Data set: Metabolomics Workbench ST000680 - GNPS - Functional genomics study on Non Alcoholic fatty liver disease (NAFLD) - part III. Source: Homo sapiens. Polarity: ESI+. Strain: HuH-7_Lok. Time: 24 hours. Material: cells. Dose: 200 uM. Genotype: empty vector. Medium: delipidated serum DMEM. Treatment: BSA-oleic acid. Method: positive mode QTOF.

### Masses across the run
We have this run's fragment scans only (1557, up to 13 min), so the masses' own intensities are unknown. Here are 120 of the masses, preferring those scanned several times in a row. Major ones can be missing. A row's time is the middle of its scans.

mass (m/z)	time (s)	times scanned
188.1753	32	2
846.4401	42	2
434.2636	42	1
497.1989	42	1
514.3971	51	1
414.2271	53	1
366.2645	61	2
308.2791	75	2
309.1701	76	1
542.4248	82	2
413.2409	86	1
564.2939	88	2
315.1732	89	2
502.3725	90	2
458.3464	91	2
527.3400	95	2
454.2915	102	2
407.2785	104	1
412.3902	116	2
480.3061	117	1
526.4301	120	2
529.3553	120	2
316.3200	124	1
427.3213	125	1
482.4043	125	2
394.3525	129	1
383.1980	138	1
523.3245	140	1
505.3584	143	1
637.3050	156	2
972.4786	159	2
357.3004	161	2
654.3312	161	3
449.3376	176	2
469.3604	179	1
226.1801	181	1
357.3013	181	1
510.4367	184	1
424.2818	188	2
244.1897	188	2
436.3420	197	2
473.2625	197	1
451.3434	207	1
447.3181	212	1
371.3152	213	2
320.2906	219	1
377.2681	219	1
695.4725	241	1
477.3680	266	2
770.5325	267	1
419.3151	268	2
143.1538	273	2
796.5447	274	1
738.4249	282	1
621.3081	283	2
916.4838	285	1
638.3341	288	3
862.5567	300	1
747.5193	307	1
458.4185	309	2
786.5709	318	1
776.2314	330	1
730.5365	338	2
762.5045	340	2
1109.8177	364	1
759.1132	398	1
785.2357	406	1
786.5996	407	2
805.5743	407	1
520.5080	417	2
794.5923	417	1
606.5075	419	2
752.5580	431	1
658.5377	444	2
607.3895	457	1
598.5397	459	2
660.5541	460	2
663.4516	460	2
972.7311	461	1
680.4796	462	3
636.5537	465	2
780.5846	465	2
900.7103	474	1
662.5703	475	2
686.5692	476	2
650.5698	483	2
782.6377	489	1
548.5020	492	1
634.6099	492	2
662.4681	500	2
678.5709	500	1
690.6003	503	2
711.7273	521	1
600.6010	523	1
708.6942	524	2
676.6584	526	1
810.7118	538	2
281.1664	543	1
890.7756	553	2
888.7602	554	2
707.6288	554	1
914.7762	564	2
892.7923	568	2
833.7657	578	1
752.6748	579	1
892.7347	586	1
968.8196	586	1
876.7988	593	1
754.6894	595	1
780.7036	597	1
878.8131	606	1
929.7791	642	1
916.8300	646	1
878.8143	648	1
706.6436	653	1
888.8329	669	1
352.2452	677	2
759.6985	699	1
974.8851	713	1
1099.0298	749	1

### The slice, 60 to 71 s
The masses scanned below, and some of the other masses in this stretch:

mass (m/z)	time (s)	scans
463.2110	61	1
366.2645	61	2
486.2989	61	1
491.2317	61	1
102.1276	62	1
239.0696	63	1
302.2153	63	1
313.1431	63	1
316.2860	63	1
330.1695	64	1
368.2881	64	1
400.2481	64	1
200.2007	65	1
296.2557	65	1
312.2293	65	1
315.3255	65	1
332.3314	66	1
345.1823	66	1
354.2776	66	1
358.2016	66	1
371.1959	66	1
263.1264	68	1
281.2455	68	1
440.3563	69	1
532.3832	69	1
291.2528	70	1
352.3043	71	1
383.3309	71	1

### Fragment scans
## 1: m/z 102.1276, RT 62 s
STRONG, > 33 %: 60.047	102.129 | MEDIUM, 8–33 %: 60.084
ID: Best ion formula, uncertain: C6H16N+.

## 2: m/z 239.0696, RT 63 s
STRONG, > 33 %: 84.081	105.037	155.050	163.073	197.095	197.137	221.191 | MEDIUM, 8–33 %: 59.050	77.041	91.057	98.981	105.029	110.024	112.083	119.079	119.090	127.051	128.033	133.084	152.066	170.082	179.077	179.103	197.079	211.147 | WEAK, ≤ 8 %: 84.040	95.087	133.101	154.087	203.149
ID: Small ions: 84.081 C5H10N+, 59.050 C3H7O+. No formula scored well. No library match.

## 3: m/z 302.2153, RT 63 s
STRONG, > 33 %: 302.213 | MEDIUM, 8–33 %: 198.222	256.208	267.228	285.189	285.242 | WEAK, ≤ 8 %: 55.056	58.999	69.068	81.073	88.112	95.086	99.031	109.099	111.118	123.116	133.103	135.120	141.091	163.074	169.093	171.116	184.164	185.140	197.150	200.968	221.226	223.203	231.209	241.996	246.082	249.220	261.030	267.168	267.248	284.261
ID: Mass differences fit NH3 to 285.189. Small ions: 123.116 C9H15+, 111.118 C8H15+, 95.086 C7H11+, 88.112 C5H14N+. No formula scored well. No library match.

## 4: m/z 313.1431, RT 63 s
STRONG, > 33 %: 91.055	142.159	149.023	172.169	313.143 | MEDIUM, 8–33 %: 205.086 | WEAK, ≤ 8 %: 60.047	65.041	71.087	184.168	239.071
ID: The ion is C19H21O4+. Another ion of the same compound would help confirm this.

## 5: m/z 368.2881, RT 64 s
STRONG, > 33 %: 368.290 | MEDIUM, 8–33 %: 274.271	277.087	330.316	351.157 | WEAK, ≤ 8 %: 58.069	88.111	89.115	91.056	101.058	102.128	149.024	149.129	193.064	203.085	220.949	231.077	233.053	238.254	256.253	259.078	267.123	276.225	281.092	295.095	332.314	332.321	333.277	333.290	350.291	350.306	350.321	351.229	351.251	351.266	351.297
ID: Mass differences fit HCl to 332.314. Small ions: 102.128 C6H16N+, 88.111 C5H14N+. No formula scored well. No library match.

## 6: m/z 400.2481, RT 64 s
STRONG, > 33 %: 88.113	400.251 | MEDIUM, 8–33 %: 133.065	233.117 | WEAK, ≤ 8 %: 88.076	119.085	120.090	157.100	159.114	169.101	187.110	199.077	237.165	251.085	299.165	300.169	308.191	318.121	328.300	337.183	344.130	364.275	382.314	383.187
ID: Small ions: 119.085 C9H11+, 88.113 C5H14N+. No formula scored well. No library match.

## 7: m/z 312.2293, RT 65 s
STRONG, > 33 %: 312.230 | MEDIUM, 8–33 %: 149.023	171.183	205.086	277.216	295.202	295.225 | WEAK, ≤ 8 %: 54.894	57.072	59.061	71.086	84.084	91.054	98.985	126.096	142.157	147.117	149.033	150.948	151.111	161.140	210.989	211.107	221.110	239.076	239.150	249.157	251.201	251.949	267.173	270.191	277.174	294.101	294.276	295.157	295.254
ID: Mass differences fit C2H7N to 267.173. Small ions: 161.140 C6H17N4O+, 147.117 C11H15+, 91.054 C7H7+, 71.086 C5H11+, 59.061 C2H7N2+. No formula scored well. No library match.

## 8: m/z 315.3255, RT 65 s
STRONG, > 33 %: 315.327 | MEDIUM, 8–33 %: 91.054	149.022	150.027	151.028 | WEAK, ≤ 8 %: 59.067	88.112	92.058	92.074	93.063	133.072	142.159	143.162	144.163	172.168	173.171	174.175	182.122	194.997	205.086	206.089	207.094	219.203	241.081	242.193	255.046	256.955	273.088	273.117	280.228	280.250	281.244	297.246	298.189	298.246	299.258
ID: Small ions: 91.054 C7H7+, 88.112 C5H14N+. No formula scored well. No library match.

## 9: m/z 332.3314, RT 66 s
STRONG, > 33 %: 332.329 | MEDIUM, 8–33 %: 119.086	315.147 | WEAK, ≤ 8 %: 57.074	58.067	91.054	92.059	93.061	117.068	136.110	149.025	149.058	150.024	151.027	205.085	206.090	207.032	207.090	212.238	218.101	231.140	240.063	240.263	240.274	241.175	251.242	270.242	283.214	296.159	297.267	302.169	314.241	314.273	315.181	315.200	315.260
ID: The ion is C23H42N+.

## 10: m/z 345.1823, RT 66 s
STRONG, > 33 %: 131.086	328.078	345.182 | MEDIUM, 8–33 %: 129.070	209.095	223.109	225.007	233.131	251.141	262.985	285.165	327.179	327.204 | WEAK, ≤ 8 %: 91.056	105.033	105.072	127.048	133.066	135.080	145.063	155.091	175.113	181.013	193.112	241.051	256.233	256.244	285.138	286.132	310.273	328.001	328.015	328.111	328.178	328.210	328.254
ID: Small ions: 131.086 C10H11+, 129.070 C10H9+. No formula scored well. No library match.

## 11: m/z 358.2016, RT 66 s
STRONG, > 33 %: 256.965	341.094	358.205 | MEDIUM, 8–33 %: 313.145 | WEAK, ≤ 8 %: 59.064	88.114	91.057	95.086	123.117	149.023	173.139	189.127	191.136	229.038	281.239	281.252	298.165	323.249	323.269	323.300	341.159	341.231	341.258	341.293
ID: Mass differences fit C2H7N to 313.145. Small ions: 173.139 C7H17N4O+. No formula scored well. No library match.

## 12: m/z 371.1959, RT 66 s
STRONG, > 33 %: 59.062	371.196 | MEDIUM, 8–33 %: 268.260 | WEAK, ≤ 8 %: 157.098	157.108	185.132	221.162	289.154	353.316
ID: The ion is C21H27N2O4+. Another ion of the same compound would help confirm this.

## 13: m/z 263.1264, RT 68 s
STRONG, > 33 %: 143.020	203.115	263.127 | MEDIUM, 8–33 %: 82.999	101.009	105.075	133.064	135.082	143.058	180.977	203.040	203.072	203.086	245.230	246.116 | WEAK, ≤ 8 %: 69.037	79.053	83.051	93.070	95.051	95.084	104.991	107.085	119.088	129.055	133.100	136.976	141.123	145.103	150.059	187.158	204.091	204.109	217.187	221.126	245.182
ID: Best ion formula, uncertain: C15H19O4+. This scan alone may not settle the call.

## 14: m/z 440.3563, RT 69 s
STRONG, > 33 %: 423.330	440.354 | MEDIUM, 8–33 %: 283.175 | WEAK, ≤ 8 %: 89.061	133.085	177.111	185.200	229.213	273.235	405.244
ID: Mass differences fit NH3 to 423.330. Small ions: 89.061 C4H9O2+. No formula scored well. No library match.

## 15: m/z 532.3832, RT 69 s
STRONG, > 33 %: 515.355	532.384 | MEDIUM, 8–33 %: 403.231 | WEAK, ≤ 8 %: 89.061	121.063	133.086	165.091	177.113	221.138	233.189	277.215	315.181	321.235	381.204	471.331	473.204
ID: [M+NH4]+ of C28H50O8, probably CC(C)(C)CC(C)(C)c1ccc(OCCOCCOCCOCCOCCOCCOCCO)cc1. Likely class: Benzene and substituted derivatives.
Peak formulas, by exact mass:
- 532.384 = C28H54NO8+ precursor
- 515.355 = C28H51O8+ (loss of NH3)
- 403.231 = C20H35O8+ (*c1ccc(OCCOCCOCCOCCOCCOCCOCCO)cc1)
- 277.215 = C18H29O2+ (*CCOCCOc1ccc(C(C)(C)CC(C)(C)C)cc1)
- 233.189 = C16H25O+ (*CCOc1ccc(C(C)(C)CC(C)(C)C)cc1)
- 165.091 = C10H13O2+
Possible structures for C28H50O8 [M+NH4]+ (probability):
- 0.73 CC(C)(C)CC(C)(C)c1ccc(OCCOCCOCCOCCOCCOCCOCCO)cc1
- 0.03 CCCCCC(C)(C)c1ccc(OCCOCCOCCOCCOCCOCCOCCO)cc1
- 0.24 not listed

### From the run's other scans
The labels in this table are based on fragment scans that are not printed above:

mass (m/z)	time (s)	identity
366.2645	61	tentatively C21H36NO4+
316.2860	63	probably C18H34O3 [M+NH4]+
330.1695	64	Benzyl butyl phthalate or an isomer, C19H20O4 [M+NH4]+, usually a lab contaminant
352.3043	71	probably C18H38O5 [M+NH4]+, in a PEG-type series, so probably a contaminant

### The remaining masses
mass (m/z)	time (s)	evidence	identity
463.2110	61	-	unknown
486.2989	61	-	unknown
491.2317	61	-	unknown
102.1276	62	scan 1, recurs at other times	tentatively C6H16N+ (perhaps background, or a peak's tail)
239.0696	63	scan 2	unknown
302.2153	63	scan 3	unknown
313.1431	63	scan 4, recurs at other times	probably C19H21O4+ (perhaps background, or a peak's tail)
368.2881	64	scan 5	unknown
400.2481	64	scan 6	unknown
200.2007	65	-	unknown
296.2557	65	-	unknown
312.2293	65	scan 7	unknown
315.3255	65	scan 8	unknown
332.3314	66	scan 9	probably C23H42N+
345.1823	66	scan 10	unknown
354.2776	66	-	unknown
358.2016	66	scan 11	unknown
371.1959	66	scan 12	probably C21H27N2O4+
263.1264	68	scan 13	tentatively C15H19O4+
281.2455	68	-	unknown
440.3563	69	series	likely a PEG-type polymer or detergent, one of a series with steps of C2H4O
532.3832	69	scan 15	likely CC(C)(C)CC(C)(C)c1ccc(OCCOCCOCCOCCOCCOCCOCCO)cc1, C28H50O8 [M+NH4]+, usually a lab contaminant
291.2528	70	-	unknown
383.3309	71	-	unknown